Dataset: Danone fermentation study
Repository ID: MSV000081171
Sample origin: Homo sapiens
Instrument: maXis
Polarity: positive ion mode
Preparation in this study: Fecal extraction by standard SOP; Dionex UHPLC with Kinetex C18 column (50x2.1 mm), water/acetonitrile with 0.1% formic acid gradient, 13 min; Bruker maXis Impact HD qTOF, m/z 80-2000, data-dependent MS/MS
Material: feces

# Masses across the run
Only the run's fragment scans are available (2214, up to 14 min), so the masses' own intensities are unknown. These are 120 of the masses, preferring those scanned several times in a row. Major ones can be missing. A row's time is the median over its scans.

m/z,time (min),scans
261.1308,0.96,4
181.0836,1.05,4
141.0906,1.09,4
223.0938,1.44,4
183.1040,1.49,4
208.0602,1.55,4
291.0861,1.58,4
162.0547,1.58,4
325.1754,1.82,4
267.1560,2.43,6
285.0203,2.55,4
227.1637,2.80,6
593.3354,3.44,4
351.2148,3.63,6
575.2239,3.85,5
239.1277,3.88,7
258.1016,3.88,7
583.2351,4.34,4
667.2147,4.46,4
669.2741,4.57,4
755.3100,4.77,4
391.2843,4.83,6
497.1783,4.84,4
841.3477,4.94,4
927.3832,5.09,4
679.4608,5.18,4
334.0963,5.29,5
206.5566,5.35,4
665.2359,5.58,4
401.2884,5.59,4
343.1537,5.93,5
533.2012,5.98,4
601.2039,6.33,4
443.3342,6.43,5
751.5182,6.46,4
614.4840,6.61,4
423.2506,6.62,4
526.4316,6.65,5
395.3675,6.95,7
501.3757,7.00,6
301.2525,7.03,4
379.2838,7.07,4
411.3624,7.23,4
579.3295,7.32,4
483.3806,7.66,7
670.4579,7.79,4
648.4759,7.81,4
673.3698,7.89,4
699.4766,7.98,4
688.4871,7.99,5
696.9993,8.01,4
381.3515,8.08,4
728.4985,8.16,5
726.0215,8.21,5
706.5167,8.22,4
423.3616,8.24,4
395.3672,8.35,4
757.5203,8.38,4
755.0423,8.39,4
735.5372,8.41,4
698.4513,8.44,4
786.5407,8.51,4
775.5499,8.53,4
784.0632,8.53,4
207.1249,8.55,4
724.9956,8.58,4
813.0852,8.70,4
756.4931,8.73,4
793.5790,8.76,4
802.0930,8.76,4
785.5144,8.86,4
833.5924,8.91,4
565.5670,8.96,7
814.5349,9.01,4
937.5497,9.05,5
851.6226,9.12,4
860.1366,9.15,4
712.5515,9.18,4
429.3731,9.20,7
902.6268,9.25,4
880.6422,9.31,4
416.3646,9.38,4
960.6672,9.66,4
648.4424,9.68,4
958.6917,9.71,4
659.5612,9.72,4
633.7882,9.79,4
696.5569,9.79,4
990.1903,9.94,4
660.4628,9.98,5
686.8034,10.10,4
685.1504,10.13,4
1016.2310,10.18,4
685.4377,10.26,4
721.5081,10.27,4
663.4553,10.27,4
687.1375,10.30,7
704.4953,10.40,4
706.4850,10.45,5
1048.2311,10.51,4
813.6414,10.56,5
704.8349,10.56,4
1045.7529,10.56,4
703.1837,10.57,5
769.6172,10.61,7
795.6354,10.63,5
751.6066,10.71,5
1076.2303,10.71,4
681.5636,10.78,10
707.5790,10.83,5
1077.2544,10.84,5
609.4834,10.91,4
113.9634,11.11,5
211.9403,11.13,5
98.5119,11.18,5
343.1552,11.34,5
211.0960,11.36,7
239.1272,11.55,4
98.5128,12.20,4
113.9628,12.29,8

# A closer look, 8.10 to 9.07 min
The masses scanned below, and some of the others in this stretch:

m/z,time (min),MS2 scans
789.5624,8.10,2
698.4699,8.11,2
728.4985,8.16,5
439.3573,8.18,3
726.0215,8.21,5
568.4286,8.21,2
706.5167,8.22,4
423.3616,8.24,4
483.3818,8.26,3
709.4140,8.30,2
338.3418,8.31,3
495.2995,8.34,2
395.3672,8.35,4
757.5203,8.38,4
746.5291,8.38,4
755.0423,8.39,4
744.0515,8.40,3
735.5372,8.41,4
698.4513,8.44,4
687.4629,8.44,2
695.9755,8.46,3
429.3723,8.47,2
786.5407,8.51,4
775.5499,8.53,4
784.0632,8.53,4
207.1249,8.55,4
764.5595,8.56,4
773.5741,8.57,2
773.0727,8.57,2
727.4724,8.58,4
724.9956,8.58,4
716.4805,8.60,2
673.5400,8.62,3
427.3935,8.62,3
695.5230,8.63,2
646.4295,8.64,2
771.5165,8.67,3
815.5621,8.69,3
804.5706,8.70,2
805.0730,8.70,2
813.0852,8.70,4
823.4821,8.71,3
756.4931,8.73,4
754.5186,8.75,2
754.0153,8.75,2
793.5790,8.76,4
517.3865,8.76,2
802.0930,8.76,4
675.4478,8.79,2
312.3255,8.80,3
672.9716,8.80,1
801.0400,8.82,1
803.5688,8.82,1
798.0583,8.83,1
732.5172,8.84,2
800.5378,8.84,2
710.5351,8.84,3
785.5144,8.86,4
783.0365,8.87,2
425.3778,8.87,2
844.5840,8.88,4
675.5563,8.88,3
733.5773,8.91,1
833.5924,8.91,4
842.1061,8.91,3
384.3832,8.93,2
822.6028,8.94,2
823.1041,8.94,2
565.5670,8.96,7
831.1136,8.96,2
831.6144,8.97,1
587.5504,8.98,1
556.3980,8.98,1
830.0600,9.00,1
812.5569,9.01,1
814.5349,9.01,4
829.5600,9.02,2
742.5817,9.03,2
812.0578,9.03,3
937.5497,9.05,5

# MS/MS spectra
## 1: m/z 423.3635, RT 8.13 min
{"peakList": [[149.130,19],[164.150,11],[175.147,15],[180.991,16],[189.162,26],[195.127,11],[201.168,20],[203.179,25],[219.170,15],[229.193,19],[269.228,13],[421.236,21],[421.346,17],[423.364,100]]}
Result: Tentative composition C30H47O+. A better scan would help confirm this.

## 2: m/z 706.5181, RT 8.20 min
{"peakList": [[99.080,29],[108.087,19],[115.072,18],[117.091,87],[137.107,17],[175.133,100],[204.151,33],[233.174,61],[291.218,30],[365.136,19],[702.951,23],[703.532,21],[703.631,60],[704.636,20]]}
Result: Small ions: 137.107 C8H13N2+, 117.091 C6H13O2+. No confident formula. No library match.

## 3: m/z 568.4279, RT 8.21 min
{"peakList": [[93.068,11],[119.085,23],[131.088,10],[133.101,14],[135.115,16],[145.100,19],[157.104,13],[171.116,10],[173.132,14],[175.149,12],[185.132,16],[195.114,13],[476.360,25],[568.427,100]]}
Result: Small ions: 173.132 C13H17+, 171.116 C13H15+, 145.100 C11H13+, 133.101 C10H13+, 119.085 C9H11+. No confident formula. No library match.

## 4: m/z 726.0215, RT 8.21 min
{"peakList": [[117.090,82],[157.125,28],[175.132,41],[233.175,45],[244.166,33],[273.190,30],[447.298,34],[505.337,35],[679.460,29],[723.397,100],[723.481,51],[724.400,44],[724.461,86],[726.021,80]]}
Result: No confident formula. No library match.

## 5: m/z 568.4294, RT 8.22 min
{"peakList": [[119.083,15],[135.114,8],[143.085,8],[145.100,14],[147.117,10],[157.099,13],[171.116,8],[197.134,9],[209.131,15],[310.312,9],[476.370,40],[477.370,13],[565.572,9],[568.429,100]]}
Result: Small ions: 171.116 C13H15+, 147.117 C11H15+, 145.100 C11H13+, 143.085 C11H11+. No confident formula. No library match.

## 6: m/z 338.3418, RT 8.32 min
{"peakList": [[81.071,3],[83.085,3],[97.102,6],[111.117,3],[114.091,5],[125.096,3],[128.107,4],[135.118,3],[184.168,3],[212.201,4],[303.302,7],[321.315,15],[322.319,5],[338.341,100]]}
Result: Likely formula C22H43NO ([M+H]+, ion C22H44NO+). Estimated probability 0.96. Class: Fatty Acyls.
Peaks: m/z 83.085 C6H11+; m/z 97.102 C7H13+; m/z 111.117 C8H15+; m/z 114.091 C6H12NO+; m/z 125.096 C8H13O+; m/z 128.107 C7H14NO+; m/z 212.201 C13H26NO+; m/z 303.302 C22H39+; m/z 321.315 C22H41O+; m/z 338.341 C22H44NO+ precursor

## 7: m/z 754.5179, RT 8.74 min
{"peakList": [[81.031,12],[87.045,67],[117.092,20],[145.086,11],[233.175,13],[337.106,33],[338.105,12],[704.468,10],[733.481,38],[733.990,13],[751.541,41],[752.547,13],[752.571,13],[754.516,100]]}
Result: Small ions: 145.086 C7H13O3+, 87.045 C4H7O2+. No confident formula. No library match.

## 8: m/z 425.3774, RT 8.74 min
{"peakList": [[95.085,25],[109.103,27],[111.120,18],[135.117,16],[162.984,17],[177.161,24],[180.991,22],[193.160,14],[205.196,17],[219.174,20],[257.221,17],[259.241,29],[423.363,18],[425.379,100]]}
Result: Tentative composition C30H49O+.

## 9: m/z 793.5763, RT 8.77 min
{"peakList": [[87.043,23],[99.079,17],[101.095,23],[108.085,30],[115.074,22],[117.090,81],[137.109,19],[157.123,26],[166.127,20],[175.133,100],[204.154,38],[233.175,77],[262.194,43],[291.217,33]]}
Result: Small ions: 157.123 C9H17O2+, 87.043 C4H7O2+. No confident formula. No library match.

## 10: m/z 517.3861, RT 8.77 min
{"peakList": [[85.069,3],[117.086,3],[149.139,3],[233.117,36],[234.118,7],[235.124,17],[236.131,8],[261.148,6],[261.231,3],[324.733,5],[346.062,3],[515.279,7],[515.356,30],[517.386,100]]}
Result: The ion is C30H54NaO5+. A better scan would help confirm this.

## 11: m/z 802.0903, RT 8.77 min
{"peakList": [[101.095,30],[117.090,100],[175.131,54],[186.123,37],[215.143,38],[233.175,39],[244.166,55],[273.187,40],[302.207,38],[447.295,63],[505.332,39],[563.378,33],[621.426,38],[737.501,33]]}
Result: No confident formula. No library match.

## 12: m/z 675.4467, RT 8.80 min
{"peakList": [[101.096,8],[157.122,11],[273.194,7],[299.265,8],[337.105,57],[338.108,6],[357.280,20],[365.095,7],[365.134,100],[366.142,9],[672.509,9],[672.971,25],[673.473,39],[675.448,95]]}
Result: Small ions: 101.096 C6H13O+. No confident formula. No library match.

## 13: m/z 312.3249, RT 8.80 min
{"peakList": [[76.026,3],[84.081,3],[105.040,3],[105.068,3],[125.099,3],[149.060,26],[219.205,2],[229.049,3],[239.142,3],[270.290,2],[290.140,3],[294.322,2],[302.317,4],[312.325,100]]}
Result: Tentative composition C20H42NO+. A better scan would help confirm this.

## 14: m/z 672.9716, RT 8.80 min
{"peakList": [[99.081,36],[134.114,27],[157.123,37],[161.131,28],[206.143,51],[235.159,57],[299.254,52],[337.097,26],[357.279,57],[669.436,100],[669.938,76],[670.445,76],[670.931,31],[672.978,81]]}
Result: Small ions: 161.131 C12H17+, 99.081 C6H11O+. No confident formula. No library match.

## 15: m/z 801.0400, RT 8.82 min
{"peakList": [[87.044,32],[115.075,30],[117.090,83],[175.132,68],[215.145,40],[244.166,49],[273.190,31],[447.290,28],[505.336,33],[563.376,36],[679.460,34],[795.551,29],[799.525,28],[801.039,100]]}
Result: Small ions: 87.044 C4H7O2+. No confident formula. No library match.

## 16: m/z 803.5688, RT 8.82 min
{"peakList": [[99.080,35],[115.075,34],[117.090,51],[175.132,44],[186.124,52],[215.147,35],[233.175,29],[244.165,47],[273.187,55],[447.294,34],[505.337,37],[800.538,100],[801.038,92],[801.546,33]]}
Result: No confident formula. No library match.

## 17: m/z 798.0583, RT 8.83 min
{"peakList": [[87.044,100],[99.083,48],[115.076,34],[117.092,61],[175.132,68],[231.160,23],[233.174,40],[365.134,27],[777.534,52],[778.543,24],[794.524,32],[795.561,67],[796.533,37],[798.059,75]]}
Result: Small ions: 117.092 C6H13O2+, 115.076 C6H11O2+, 87.044 C4H7O2+. No confident formula. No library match.

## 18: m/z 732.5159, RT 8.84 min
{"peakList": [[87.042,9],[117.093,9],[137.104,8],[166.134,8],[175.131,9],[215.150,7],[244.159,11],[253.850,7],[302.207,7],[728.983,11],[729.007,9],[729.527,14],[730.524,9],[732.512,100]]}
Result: Tentative composition C44H71NNaO6+. Another ion of the same compound would help confirm this.

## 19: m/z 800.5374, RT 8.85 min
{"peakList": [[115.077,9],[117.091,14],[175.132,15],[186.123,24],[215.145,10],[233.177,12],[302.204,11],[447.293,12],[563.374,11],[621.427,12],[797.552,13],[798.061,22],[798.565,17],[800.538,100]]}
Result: Small ions: 117.091 C6H13O2+. No confident formula. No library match.

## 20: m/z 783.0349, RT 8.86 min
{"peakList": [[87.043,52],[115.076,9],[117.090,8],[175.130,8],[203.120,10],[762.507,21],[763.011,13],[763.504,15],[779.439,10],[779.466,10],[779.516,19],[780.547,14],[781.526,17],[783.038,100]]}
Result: Small ions: 115.076 C6H11O2+, 87.043 C4H7O2+. No confident formula. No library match.

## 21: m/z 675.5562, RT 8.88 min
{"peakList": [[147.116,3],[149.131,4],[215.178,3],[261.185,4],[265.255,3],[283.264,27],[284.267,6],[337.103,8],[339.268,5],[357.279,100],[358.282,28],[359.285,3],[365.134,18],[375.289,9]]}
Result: Tentative composition C42H75O6+. A better scan would help confirm this. Estimated probability 0.73.
Chance of each structure for C42H74O6 [M+H]+: CCCCCCC(O)CCCCCCCCCCC(=O)OC1CCC2(C)C(CCC3C2CC(O)C2(C)C(C(C)CCC(=O)O)CCC32)C1 (in silico) 0.06; CCCCCCC(O)CCCCCCCCCCC(=O)OC1CCC2(C)C(C1)CC(O)C1C2CCC2(C)C(C(C)CCC(=O)O)CCC12 (in silico) 0.04; other 0.90
Peaks: m/z 283.264 C18H35O2+; m/z 339.268 C24H35O+; m/z 357.279 C24H37O2+; m/z 375.289 C24H39O3+

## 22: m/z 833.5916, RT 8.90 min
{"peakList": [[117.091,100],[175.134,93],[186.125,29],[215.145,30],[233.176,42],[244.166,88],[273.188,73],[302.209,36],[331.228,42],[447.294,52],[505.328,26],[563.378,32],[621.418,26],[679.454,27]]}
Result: Small ions: 117.091 C6H13O2+. No confident formula. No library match.

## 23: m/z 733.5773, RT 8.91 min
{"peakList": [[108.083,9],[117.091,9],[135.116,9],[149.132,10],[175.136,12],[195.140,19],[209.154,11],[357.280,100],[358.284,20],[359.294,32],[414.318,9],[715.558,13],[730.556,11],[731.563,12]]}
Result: Likely formula C48H76O5 ([M+H]+, ion C48H77O5+). Estimated probability 0.72. Class: Steroids and steroid derivatives.
Chance of each structure for C48H76O5 [M+H]+: CCC=CCC=CCC=CCC=CCC=CCCCCCCCC(=O)OC1CCC2(C)C(CCC3C2CC(O)C2(C)C(C(C)CCC(=O)O)CCC32)C1 0.11; other 0.89
Peaks: m/z 117.091 C6H13O2+; m/z 135.116 C10H15+; m/z 149.132 C11H17+; m/z 209.154 C13H21O2+; m/z 357.280 C24H37O2+; m/z 359.294 C24H39O2+

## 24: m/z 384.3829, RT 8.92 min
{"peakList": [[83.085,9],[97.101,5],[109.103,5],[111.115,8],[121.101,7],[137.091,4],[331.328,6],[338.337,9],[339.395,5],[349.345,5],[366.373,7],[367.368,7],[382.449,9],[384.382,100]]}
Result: Tentative composition C24H50NO2+.

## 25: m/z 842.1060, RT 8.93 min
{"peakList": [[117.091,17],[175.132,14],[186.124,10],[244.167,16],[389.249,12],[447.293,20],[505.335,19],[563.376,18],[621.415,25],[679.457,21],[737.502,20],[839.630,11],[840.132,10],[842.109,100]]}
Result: Small ions: 117.091 C6H13O2+. No confident formula. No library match.

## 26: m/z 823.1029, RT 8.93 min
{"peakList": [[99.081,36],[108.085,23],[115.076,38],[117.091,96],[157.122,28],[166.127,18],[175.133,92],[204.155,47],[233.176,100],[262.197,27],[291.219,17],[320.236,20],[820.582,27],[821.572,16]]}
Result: Small ions: 99.081 C6H11O+. No confident formula. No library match.

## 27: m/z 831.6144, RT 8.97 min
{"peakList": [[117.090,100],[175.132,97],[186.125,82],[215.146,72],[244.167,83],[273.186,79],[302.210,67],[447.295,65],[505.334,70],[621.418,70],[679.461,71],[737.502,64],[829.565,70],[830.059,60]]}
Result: No confident formula. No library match.

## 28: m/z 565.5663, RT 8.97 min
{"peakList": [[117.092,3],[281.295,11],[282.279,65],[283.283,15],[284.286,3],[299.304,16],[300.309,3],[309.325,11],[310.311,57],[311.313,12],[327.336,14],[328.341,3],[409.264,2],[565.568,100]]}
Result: [M+H]+ of C36H72N2O2; probably N-[2-(hexadecanoylamino)ethyl]octadecanamide, CCCCCCCCCCCCCCCCCC(=O)NCCNC(=O)CCCCCCCCCCCCCCC or a near isomer. Estimated probability 0.72.
Peaks: m/z 281.295 C18H37N2+; m/z 282.279 C18H36NO+; m/z 299.304 C18H39N2O+; m/z 309.325 C20H41N2+; m/z 310.311 C20H40NO+; m/z 327.336 C20H43N2O+; m/z 565.568 C36H73N2O2+ precursor

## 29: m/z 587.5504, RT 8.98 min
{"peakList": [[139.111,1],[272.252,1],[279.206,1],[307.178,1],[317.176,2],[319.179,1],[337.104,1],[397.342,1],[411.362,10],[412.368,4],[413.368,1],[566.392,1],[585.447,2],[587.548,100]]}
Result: Comes out with scan 28, and together they fit one molecule, C36H72N2O2, as [M+H]+ there and [M+Na]+ here. That would make the ion C36H72N2NaO2+.

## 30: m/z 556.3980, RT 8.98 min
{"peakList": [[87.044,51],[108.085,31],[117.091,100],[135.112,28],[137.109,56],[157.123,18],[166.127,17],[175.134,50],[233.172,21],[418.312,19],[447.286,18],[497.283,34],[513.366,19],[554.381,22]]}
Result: Small ions: 157.123 C9H17O2+, 135.112 C5H15N2O2+, 117.091 C6H13O2+, 87.044 C4H7O2+. No confident formula. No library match.

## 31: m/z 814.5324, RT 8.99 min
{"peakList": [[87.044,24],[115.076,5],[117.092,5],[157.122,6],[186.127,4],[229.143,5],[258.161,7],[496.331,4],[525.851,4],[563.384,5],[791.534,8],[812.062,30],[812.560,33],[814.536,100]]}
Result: Small ions: 115.076 C6H11O2+, 87.044 C4H7O2+. No confident formula. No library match.

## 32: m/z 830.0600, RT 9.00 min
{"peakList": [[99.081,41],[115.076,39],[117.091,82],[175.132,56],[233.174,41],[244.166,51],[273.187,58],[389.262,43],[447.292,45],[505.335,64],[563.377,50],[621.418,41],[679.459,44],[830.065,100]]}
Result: Small ions: 117.091 C6H13O2+, 115.076 C6H11O2+. No confident formula. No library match.

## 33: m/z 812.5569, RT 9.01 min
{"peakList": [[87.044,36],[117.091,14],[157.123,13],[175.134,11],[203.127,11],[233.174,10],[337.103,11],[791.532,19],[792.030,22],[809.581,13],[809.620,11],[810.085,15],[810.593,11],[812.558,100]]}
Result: Small ions: 157.123 C9H17O2+, 117.091 C6H13O2+, 87.044 C4H7O2+. No confident formula. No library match.

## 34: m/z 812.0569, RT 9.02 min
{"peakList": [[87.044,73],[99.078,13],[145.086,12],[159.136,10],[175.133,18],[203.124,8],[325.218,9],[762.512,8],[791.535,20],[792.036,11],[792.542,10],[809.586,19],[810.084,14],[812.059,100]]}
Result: Small ions: 87.044 C4H7O2+. No confident formula. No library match.

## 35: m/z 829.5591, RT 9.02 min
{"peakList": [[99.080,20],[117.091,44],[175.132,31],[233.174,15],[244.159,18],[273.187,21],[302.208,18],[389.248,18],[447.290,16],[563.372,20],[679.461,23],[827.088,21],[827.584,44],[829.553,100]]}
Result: Small ions: 117.091 C6H13O2+, 99.080 C6H11O+. No confident formula. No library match.

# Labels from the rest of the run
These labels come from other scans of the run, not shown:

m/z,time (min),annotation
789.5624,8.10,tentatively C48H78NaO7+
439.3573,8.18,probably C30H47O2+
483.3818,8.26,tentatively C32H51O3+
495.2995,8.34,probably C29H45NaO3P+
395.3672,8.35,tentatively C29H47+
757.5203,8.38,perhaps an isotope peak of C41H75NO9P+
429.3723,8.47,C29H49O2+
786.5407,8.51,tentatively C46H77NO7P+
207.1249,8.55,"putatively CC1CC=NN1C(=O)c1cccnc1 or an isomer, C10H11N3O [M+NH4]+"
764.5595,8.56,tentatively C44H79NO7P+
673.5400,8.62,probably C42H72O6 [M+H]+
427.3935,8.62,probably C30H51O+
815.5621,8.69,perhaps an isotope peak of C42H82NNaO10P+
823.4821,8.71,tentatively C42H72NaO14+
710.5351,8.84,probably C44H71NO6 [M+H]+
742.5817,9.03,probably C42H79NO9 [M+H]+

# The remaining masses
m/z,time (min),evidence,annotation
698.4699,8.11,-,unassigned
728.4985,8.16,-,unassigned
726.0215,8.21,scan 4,unassigned
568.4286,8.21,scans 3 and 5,unassigned
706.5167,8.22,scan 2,unassigned
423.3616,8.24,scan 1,tentatively C30H47O+
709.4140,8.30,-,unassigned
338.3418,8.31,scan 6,probably C22H43NO [M+H]+
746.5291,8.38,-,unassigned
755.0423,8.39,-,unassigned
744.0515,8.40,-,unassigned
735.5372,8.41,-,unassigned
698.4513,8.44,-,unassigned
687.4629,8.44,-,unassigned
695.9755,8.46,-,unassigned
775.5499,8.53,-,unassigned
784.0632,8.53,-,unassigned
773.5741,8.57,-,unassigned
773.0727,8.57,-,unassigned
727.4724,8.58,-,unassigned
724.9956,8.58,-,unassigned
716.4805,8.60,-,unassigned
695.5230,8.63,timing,probably [M+Na]+ of the molecule that gives 673.5400 (C42H72O6)
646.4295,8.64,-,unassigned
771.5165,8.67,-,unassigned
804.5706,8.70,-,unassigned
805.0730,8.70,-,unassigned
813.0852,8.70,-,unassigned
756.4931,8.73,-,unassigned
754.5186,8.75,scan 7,unassigned
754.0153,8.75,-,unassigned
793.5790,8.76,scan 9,unassigned
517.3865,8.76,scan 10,probably C30H54NaO5+
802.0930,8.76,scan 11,unassigned
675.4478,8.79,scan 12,unassigned
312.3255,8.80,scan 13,tentatively C20H42NO+
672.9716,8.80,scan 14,unassigned
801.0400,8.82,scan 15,unassigned
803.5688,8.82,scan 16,unassigned
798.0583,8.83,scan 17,unassigned
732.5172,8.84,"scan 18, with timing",probably [M+Na]+ of the molecule that gives 710.5351 (C44H71NO6)
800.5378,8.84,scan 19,unassigned
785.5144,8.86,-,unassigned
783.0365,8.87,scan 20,unassigned
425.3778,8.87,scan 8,tentatively C30H49O+
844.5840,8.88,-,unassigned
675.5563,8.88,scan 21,tentatively C42H75O6+
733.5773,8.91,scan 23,probably C48H76O5 [M+H]+
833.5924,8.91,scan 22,unassigned
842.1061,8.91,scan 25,unassigned
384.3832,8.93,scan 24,tentatively C24H50NO2+
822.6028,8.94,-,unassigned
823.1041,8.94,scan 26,unassigned
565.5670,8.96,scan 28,"likely N-[2-(hexadecanoylamino)ethyl]octadecanamide or an isomer, C36H72N2O2 [M+H]+, usually a lab contaminant"
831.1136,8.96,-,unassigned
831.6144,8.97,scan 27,unassigned
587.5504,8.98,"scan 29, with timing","probably [M+Na]+ of the molecule that gives 565.5670 (likely N-[2-(hexadecanoylamino)ethyl]octadecanamide or an isomer), usually a lab contaminant"
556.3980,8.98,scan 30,unassigned
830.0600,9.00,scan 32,unassigned
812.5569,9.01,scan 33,unassigned
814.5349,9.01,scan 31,unassigned
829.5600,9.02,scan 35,unassigned
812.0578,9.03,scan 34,unassigned
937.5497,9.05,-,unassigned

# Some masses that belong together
- At 8.62 min, 2 masses probably come from one molecule, C42H72O6: 673.5400 [M+H]+ and 695.5230 [M+Na]+.
- At 8.84 min, 2 masses probably come from one molecule, C44H71NO6: 710.5351 [M+H]+ and 732.5172 [M+Na]+.
- At 8.96 min, 2 masses probably come from one molecule, likely N-[2-(hexadecanoylamino)ethyl]octadecanamide or an isomer (C36H72N2O2), usually a lab contaminant: 565.5670 [M+H]+ and 587.5504 [M+Na]+.